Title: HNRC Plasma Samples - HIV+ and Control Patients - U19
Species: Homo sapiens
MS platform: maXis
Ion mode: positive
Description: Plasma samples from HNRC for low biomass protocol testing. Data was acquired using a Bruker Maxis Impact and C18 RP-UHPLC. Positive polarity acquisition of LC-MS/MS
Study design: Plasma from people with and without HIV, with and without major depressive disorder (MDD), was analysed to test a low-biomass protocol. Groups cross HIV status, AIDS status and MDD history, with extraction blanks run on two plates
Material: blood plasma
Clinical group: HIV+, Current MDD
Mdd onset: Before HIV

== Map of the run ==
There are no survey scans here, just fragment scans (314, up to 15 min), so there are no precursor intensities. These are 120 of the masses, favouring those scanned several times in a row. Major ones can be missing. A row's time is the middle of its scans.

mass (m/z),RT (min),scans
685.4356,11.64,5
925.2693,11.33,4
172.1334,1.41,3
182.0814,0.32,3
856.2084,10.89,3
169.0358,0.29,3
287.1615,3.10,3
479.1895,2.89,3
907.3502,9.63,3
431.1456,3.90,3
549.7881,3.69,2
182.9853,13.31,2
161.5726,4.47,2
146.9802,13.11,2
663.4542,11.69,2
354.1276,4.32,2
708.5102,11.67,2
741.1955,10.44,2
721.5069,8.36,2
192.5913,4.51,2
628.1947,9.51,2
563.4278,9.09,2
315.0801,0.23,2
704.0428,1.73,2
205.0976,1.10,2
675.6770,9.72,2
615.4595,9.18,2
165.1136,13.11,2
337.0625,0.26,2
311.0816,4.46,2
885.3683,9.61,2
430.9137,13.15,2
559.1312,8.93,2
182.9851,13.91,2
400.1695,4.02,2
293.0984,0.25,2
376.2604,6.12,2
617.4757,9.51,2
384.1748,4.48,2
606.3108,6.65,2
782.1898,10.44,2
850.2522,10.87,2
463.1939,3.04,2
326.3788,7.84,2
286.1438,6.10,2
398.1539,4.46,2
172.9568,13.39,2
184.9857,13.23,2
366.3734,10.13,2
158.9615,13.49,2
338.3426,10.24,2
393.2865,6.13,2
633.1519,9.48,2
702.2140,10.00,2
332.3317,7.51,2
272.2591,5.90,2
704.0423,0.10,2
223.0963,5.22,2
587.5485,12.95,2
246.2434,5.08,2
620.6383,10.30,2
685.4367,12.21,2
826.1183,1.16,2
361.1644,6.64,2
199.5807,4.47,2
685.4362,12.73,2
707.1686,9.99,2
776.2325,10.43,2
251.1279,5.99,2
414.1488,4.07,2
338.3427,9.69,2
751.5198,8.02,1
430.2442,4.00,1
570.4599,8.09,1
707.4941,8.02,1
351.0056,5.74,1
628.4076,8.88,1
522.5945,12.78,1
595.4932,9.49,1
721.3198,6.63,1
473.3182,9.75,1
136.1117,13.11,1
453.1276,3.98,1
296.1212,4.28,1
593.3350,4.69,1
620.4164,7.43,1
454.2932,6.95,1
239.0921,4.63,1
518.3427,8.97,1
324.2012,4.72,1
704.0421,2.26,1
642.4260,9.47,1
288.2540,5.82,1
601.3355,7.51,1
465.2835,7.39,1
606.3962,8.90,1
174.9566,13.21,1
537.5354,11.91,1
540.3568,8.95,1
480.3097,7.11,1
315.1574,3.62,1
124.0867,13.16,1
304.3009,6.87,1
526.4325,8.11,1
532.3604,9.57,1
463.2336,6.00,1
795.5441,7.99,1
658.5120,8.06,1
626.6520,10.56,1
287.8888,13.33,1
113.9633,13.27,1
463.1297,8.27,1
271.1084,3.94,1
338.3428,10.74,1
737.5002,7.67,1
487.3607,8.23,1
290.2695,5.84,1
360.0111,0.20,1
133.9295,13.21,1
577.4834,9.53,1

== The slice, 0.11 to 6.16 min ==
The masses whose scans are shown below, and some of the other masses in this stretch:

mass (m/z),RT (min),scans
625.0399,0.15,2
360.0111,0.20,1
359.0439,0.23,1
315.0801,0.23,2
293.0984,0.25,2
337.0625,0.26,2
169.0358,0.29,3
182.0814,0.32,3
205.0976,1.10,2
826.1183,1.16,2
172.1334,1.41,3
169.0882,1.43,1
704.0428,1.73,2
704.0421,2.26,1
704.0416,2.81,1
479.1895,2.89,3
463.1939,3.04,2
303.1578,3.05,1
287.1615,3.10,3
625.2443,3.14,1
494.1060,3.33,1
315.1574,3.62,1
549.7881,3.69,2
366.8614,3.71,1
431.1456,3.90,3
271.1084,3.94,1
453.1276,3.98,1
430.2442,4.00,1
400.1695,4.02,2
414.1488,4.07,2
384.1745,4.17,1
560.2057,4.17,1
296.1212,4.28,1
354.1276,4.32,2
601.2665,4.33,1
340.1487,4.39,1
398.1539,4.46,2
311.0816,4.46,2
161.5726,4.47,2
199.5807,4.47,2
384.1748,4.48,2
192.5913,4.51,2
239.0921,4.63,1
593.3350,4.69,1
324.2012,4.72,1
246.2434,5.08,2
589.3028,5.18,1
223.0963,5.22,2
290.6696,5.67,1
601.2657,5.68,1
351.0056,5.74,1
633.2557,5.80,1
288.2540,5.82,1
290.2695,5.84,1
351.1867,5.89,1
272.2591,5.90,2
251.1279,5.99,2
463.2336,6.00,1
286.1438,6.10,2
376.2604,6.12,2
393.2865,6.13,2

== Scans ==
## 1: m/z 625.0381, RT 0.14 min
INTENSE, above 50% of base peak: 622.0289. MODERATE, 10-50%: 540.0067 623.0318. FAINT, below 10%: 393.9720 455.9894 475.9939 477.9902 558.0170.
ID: Likely inorganic or metal-containing ion. This scan alone may not settle the call.

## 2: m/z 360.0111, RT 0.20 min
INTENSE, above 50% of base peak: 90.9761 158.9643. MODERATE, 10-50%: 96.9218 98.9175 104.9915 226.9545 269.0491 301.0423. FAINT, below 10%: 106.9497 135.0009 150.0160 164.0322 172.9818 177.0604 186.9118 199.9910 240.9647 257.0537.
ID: Likely inorganic or metal-containing ion.

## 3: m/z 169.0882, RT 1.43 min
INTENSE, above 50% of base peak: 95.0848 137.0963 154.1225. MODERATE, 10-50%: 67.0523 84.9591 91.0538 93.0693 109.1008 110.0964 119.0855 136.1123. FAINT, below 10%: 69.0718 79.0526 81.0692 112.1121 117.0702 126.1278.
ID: No formula scored well. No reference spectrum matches.

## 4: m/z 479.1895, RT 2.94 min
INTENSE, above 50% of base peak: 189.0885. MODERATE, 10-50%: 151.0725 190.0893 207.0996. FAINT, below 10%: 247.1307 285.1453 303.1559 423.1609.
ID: C20H27N6O8+; most likely C20H26N6O8 as [M+H]+. No structure assigned.
Annotated peaks:
423.1609 C17H23N6O7+ loss of C3H4O
247.1307 C11H15N6O+
189.0885 C8H9N6+

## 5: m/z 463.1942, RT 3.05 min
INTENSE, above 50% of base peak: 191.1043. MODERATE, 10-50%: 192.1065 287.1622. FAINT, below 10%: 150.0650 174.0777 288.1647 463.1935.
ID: [M+H]+ of C20H26N6O7; a weak lead is abacavir 5'-glucuronide, Nc1nc(NC2CC2)c2ncn(C3C=CC(COC4OC(C(=O)O)C(O)C(O)C4O)C3)c2n1 or something close to it.
Annotated peaks:
463.1935 precursor
191.1043 C8H11N6+

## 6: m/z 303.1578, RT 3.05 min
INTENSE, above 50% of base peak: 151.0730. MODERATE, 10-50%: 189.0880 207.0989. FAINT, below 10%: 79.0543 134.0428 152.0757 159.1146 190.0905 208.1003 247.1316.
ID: C14H19N6O2+; most likely C14H18N6O2 as [M+H]+. No structure assigned. Likely class: Nucleoside and nucleotide analogues.
Annotated peaks:
207.0989 C8H11N6O+ loss of C6H8O
189.0880 C8H9N6+ loss of C6H10O2

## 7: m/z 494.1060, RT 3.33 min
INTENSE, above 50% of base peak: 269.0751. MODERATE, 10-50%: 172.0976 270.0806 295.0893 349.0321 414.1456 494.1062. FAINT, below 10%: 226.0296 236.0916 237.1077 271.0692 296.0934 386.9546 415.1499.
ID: C21H24N3O7S2+; most likely C21H23N3O7S2 as [M+H]+. No structure assigned.

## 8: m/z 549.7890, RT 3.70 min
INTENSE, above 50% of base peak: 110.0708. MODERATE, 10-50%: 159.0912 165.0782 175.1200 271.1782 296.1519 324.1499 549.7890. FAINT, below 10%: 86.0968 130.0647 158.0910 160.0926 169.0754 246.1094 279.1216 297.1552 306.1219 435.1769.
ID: Small ions: 159.0912 C10H11N2+, 130.0647 C9H8N+, 110.0708 C5H8N3+, 86.0968 C5H12N+. Often a marker: 159.0912 (tryptophan immonium), 110.0708 (histidine immonium); isomers are possible. No formula scored well. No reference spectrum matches.

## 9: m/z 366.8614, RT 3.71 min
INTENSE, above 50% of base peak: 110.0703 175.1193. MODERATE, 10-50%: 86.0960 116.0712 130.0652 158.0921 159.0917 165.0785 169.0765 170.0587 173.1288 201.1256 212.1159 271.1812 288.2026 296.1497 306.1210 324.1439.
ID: Small ions: 159.0917 C10H11N2+, 158.0921 C6H12N3O2+, 130.0652 C9H8N+, 116.0712 C5H10NO2+, 86.0960 C5H12N+. Often a marker: 159.0917 (tryptophan immonium), 130.0652 (indole methylene), 86.0960 (leucine or isoleucine immonium); isomers are possible. No formula scored well. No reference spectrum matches.

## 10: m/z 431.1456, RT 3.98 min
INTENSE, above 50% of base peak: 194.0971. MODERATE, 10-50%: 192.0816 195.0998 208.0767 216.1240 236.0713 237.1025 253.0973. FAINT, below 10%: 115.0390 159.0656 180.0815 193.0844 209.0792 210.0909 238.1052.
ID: [M+H]+ of C21H22N2O8; a weak lead is NC(=O)N1c2ccccc2CC(OC2OC(C(=O)O)C(O)C(O)C2O)c2ccccc21 or something close to it. This scan alone may not settle the call.
Annotated peaks:
253.0973 C15H13N2O2+ loss of C6H10O6
237.1025 C15H13N2O+ loss of C6H10O7
236.0713 C15H10NO2+ loss of C6H13NO6
210.0909 C14H12NO+
194.0971 C14H12N+
180.0815 C13H10N+
159.0656 C7H11O4+

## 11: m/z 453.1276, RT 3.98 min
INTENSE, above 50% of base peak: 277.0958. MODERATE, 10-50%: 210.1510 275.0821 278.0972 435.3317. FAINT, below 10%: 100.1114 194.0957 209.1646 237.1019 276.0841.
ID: Comes out with scan 10, and together they fit one molecule, C21H22N2O8, as [M+H]+ there and [M+Na]+ here. [M+Na]+ of C21H22N2O8; a weak lead is NC(=O)N1c2ccccc2CC(OC2OC(C(=O)O)C(O)C(O)C2O)c2ccccc21 or something close to it. This ion alone may not settle the call.
Annotated peaks:
277.0958 C17H13N2O2+ loss of C4H9NaO6
237.1019 C15H13N2O+
194.0957 C14H12N+
100.1114 C6H14N+

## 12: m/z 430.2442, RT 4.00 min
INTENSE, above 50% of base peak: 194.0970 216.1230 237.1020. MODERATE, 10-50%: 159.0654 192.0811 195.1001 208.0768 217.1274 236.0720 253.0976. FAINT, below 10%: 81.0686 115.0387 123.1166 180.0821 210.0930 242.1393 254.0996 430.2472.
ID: [M+H]+ of C21H35NO8, probably COC(=O)CCC(=O)OCCN1C(C)(C)CC(OC(=O)CCC(=O)OC)CC1(C)C. This scan alone may not settle the call.
Ranked candidates for C21H35NO8 [M+H]+:
COC(=O)CCC(=O)OCCN1C(C)(C)CC(OC(=O)CCC(=O)OC)CC1(C)C, p=0.73
something else, p=0.27
Annotated peaks:
430.2472 precursor
242.1393 C12H20NO4+ loss of C9H16O4
216.1230 C10H18NO4+
194.0970 C14H12N+
192.0811 C14H10N+
159.0654 C7H11O4+ from *CCOC(=O)CCC(=O)OC
123.1166 C9H15+
115.0387 C5H7O3+ from *C(=O)CCC(=O)OC

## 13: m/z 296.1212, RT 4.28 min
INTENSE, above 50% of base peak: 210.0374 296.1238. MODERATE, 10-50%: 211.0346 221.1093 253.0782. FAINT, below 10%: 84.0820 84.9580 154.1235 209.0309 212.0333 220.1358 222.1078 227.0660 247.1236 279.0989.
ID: No formula scored well. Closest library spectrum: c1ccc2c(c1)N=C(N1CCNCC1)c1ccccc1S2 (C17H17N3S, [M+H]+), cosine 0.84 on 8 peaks; too weak to name it.

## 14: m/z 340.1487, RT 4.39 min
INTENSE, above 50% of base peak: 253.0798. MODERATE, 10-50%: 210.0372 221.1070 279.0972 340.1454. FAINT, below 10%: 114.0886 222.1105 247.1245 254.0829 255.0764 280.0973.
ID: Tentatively Quetiapine Hydroxy Impurity, OCCN1CCN(C2=Nc3ccccc3Sc3ccccc32)CC1 (C19H21N3OS, [M+H]+).
Ranked candidates for C19H21N3OS [M+H]+:
Quetiapine Hydroxy Impurity, OCCN1CCN(C2=Nc3ccccc3Sc3ccccc32)CC1, p=0.69
[CH2-][S+]1C2=C(C=C=C2)C(N2CCN(CCO)CC2)=Nc2ccccc21 (in silico), p=0.03
something else, p=0.28
Annotated peaks:
340.1454 precursor
253.0798 C15H13N2S+ loss of C4H9NO
221.1070 C15H13N2+ loss of C4H9NOS
210.0372 C13H8NS+ loss of C6H14N2O

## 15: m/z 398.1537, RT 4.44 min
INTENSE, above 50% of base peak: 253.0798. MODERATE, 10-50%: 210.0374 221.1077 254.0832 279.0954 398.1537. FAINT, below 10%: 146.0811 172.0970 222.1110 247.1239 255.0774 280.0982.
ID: [M+H]+ of C21H23N3O3S, probably O=C(O)COCCN1CCN(C2=Nc3ccccc3Sc3ccccc32)CC1.
Ranked candidates for C21H23N3O3S [M+H]+:
O=C(O)COCCN1CCN(C2=Nc3ccccc3Sc3ccccc32)CC1, p=0.74
something else, p=0.26
Annotated peaks:
398.1537 precursor
279.0954 C17H15N2S+ loss of C4H9NO3
253.0798 C15H13N2S+ loss of C6H11NO3
210.0374 C13H8NS+ from *C1=Nc2ccccc2Sc2ccccc21
172.0970 C8H14NO3+

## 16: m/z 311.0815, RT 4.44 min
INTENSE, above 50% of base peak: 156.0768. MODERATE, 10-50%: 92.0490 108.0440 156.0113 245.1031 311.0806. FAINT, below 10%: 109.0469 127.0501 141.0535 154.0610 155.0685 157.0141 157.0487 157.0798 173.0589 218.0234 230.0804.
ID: [M+H]+ of C12H14N4O4S, probably Sulfadimethoxine, COc1cc(NS(=O)(=O)c2ccc(N)cc2)nc(OC)n1.
Ranked candidates for C12H14N4O4S [M+H]+:
Sulfadimethoxine, COc1cc(NS(=O)(=O)c2ccc(N)cc2)nc(OC)n1, p=0.79
sulphamoprine, COc1cc(OC)nc(NS(=O)(=O)c2ccc(N)cc2)n1, p=0.09
Sulfadoxine, COc1ncnc(NS(=O)(=O)c2ccc(N)cc2)c1OC, p=0.05
something else, p=0.07
Annotated peaks:
311.0806 precursor
245.1031 C12H13N4O2+ loss of H2O2S
218.0234 C6H8N3O4S+ from *S(=O)(=O)Nc1cc(OC)nc(OC)n1
156.0768 C6H10N3O2+ from *Nc1cc(OC)nc(OC)n1
156.0113 C6H6NO2S+ from *S(=O)(=O)c1ccc(N)cc1
154.0610 C6H8N3O2+ from *Nc1cc(OC)nc(OC)n1
108.0440 C6H6NO+
92.0490 C6H6N+ from *c1ccc(N)cc1

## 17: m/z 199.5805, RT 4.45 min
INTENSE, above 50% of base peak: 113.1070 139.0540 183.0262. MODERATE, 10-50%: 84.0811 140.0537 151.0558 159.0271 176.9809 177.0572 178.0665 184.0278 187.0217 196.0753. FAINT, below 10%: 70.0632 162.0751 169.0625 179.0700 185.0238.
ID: No formula scored well. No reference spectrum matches.

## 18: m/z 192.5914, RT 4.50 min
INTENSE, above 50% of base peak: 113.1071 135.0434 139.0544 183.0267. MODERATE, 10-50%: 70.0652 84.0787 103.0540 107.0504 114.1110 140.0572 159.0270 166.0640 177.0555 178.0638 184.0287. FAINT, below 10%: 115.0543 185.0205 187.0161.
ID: No formula scored well. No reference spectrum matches.

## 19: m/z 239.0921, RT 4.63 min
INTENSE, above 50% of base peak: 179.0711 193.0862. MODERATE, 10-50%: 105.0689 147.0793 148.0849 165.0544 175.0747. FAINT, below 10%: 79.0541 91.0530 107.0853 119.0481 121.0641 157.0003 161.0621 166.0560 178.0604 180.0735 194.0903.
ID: C12H15O5+; most likely C12H14O5 as [M+H]+. No structure assigned. This scan alone may not settle the call.
Annotated peaks:
193.0862 C11H13O3+ loss of CH2O2
175.0747 C11H11O2+ loss of CH2O2 + H2O
165.0544 C9H9O3+ loss of C3H6O2
147.0793 C10H11O+ loss of C2H4O4
121.0641 C8H9O+ loss of C4H6O4
119.0481 C8H7O+ loss of C4H8O4
107.0853 C8H11+ loss of C4H4O5
105.0689 C8H9+ loss of C4H6O5
79.0541 C6H7+ loss of C6H8O5

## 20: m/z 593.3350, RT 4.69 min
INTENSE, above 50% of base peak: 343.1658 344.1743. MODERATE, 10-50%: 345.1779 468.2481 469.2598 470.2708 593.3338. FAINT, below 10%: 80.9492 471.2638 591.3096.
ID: C33H45N4O6+; most likely C33H44N4O6 as [M+H]+. No structure assigned.
Ranked candidates for C33H44N4O6 [M+H]+:
CCC1=C(C)C(=O)NC1CC1=NC(=Cc2[nH]c(CC3NC(=O)C(CC)C3C)c(C)c2CCC(=O)O)C(CCC(=O)O)=C1C (in silico), p=0.12
CCC=C(C)C(Cc1[nH]c(C=C2N=C(CC3NC(=O)C(C)=C3CC)C(C)=C2CCC(=O)O)c(CCC(=O)O)c1C)NC=O, p=0.04
something else, p=0.84
Annotated peaks:
593.3338 precursor
468.2481 C26H34N3O5+ loss of C7H11NO
344.1743 C22H22N3O+
343.1658 C19H23N2O4+

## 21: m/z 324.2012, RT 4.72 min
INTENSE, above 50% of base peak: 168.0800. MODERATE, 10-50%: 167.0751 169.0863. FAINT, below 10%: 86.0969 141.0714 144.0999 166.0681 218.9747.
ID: Small ions: 86.0969 C5H12N+. Ranked ion formulas (unconfirmed): C14H30NO7+, score 0.15. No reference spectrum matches.

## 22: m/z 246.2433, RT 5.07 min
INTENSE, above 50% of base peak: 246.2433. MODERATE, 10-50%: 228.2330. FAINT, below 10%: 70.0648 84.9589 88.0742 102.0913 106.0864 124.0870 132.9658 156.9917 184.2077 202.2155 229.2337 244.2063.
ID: Composition C14H32NO2+; not identified further. This scan alone may not settle the call.

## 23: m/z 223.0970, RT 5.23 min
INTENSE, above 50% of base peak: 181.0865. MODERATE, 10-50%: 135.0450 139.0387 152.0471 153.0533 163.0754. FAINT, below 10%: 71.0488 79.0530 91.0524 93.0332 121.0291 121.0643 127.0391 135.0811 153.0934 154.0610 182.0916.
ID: Composition C12H15O4+; not identified further.
Annotated peaks:
181.0865 C10H13O3+ loss of C2H2O
163.0754 C10H11O2+ loss of C2H4O2
152.0471 C8H8O3+•
139.0387 C7H7O3+ loss of C5H8O
121.0291 C7H5O2+ loss of C5H10O2

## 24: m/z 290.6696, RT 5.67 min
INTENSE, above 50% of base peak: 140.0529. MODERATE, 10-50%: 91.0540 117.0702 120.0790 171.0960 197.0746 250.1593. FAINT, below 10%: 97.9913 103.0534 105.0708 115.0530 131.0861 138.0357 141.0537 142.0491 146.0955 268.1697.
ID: No formula scored well. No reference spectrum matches.

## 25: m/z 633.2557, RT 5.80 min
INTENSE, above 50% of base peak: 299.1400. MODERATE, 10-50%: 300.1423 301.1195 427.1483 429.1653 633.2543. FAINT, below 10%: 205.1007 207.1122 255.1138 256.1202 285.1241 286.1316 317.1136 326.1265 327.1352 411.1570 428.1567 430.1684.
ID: Ion formula probably C33H37N4O9+.
Annotated peaks:
633.2543 precursor
429.1653 C22H25N2O7+
427.1483 C22H23N2O7+
317.1136 C16H17N2O5+
301.1195 C19H15N3O+•
299.1400 C17H19N2O3+
207.1122 C11H15N2O2+
205.1007 C16H13+

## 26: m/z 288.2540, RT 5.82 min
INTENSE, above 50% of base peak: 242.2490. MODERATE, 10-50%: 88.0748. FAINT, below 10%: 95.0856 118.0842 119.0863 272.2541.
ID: Composition C16H34NO3+; not identified further.

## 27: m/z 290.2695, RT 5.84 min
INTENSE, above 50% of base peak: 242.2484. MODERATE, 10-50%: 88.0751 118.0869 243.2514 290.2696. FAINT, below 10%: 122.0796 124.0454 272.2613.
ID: C16H36NO3+; most likely C16H35NO3 as [M+H]+. No structure assigned. Likely class: Organonitrogen compounds.
Ranked candidates for C16H35NO3 [M+H]+:
N,N-bis(2-hydroxyethyl)dodecan-1-amine oxide, CCCCCCCCCCCC[N+]([O-])(CCO)CCO, p=0.46
something else, p=0.54
Annotated peaks:
290.2696 precursor
242.2484 C15H32NO+ loss of CH4O2
118.0869 C5H12NO2+ loss of C11H24O
88.0751 C4H10NO+

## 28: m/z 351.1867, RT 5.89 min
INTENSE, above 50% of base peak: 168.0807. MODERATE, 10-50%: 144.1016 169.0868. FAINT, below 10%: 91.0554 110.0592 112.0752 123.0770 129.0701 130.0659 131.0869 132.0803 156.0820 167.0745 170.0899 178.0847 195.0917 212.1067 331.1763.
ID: Small ions: 144.1016 C7H14NO2+, 129.0701 C10H9+. No formula scored well. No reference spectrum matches.

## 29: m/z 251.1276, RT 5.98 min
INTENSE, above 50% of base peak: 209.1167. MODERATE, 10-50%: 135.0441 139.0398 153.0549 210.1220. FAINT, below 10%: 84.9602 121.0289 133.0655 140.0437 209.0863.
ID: C14H19O4+; most likely C14H18O4 as [M+H]+. No structure assigned.
Annotated peaks:
209.1167 C12H17O3+ loss of C2H2O
153.0549 C8H9O3+ loss of C6H10O
135.0441 C8H7O2+ loss of C6H12O2

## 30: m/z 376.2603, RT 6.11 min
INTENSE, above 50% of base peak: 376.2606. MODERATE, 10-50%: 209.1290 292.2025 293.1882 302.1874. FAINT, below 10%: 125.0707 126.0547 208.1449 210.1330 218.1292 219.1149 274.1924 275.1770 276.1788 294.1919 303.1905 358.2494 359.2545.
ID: [M+H]+ of C21H33N3O3, probably CC(C)(C)C(=O)Nc1cc(NC(=O)C(C)(C)C)cc(NC(=O)C(C)(C)C)c1.
Ranked candidates for C21H33N3O3 [M+H]+:
CC(C)(C)C(=O)Nc1cc(NC(=O)C(C)(C)C)cc(NC(=O)C(C)(C)C)c1, p=0.71
something else, p=0.29
Annotated peaks:
376.2606 precursor
358.2494 C21H32N3O2+ loss of H2O
302.1874 C19H26O3+•
292.2025 C16H26N3O2+ from *Nc1cc(NC(=O)C(C)(C)C)cc(NC(=O)C(C)(C)C)c1
218.1292 C12H16N3O+ loss of C9H18O2
209.1290 C11H17N2O2+ loss of C10H17NO
208.1449 C11H18N3O+ loss of C10H16O2
126.0547 C6H8NO2+
125.0707 C6H9N2O+

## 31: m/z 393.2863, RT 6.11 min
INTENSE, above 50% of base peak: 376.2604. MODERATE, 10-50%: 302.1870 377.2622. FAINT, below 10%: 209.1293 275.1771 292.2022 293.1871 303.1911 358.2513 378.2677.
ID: Elutes with scan 30, and together they fit one molecule, C21H33N3O3, as [M+H]+ there and [M+NH4]+ here. Tentatively CC(C)(C)C(=O)Nc1cc(NC(=O)C(C)(C)C)cc(NC(=O)C(C)(C)C)c1 (C21H33N3O3, [M+NH4]+). Likely class: Benzene and substituted derivatives.
Ranked candidates for C21H33N3O3 [M+NH4]+:
CC(C)(C)C(=O)Nc1cc(NC(=O)C(C)(C)C)cc(NC(=O)C(C)(C)C)c1, p=0.67
N-[3,5-bis(2-methylbutanoylamino)phenyl]-2-methylbutanamide, CCC(C)C(=O)Nc1cc(NC(=O)C(C)CC)cc(NC(=O)C(C)CC)c1, p=0.05
something else, p=0.28
Annotated peaks:
376.2604 C21H34N3O3+ loss of NH3
302.1870 C19H26O3+•
292.2022 C16H26N3O2+ loss of C5H11NO

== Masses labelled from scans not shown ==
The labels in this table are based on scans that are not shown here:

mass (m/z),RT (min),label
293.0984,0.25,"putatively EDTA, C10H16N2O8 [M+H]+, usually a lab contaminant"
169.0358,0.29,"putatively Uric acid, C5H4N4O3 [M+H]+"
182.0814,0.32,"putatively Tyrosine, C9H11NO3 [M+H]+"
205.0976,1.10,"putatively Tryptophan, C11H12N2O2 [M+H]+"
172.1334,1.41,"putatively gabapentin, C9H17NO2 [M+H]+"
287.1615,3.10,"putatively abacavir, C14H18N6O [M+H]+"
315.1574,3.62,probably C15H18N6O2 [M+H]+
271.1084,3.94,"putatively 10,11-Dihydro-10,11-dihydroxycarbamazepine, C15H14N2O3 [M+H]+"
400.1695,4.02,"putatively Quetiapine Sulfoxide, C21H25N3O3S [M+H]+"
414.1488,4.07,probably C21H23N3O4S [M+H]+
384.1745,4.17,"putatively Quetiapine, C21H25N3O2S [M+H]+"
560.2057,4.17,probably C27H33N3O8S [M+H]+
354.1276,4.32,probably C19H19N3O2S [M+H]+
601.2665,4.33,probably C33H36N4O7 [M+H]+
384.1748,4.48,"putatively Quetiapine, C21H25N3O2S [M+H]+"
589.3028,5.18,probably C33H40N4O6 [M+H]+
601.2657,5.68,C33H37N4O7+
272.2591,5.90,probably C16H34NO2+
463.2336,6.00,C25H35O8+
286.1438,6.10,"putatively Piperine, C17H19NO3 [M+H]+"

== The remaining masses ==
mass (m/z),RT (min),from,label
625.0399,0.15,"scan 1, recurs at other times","probably an inorganic or metal-containing ion (perhaps background, or a peak's tail)"
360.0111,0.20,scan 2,probably an inorganic or metal-containing ion
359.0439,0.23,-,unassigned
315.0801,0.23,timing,"probably [M+Na]+ of the molecule that gives 293.0984 (putatively EDTA), usually a lab contaminant"
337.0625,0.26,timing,"probably [M+2Na-H]+ of the molecule that gives 293.0984 (putatively EDTA), usually a lab contaminant"
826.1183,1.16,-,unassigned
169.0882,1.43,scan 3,unassigned
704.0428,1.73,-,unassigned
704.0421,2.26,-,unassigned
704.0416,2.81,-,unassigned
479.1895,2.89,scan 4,probably C20H26N6O8 [M+H]+
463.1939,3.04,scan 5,"tentatively abacavir 5'-glucuronide or an isomer, C20H26N6O7 [M+H]+"
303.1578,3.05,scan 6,probably C14H18N6O2 [M+H]+
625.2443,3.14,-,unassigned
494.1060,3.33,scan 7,probably C21H23N3O7S2 [M+H]+
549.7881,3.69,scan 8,unassigned
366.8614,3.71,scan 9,unassigned
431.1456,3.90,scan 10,"tentatively NC(=O)N1c2ccccc2CC(OC2OC(C(=O)O)C(O)C(O)C2O)c2ccccc21 or an isomer, C21H22N2O8 [M+H]+"
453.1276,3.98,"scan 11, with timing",probably [M+Na]+ of the molecule that gives 431.1456 (C21H22N2O8)
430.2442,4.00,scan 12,"likely COC(=O)CCC(=O)OCCN1C(C)(C)CC(OC(=O)CCC(=O)OC)CC1(C)C, C21H35NO8 [M+H]+, usually a lab contaminant"
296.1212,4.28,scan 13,unassigned
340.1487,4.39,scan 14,"tentatively Quetiapine Hydroxy Impurity, C19H21N3OS [M+H]+"
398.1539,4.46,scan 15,"likely O=C(O)COCCN1CCN(C2=Nc3ccccc3Sc3ccccc32)CC1, C21H23N3O3S [M+H]+"
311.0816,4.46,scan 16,"likely Sulfadimethoxine, C12H14N4O4S [M+H]+, often an added standard"
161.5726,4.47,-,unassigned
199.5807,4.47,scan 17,unassigned
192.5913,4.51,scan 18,unassigned
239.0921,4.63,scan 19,probably C12H14O5 [M+H]+
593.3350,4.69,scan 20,probably C33H44N4O6 [M+H]+
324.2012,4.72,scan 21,unassigned
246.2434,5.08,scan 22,probably C14H32NO2+
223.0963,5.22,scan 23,C12H15O4+
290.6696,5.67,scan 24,unassigned
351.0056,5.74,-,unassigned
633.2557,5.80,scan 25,tentatively C33H37N4O9+
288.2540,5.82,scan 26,probably C16H34NO3+
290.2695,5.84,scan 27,probably C16H35NO3 [M+H]+
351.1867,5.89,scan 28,unassigned
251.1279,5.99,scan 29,probably C14H18O4 [M+H]+
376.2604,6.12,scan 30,"likely CC(C)(C)C(=O)Nc1cc(NC(=O)C(C)(C)C)cc(NC(=O)C(C)(C)C)c1, C21H33N3O3 [M+H]+, usually a lab contaminant"
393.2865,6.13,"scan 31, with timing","probably [M+NH4]+ of the molecule that gives 376.2604 (C21H33N3O3), usually a lab contaminant"

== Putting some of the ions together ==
- At 0.25 min, 3 masses probably come from one molecule, putatively EDTA (C10H16N2O8), usually a lab contaminant: 293.0984 [M+H]+, 315.0801 [M+Na]+ and 337.0625 [M+2Na-H]+.
- At 3.90 min, 2 masses probably come from one molecule, tentatively NC(=O)N1c2ccccc2CC(OC2OC(C(=O)O)C(O)C(O)C2O)c2ccccc21 or an isomer (C21H22N2O8): 431.1456 [M+H]+ and 453.1276 [M+Na]+.
- At 6.12 min, 2 masses probably come from one molecule, likely CC(C)(C)C(=O)Nc1cc(NC(=O)C(C)(C)C)cc(NC(=O)C(C)(C)C)c1 (C21H33N3O3), usually a lab contaminant: 376.2604 [M+H]+ and 393.2865 [M+NH4]+.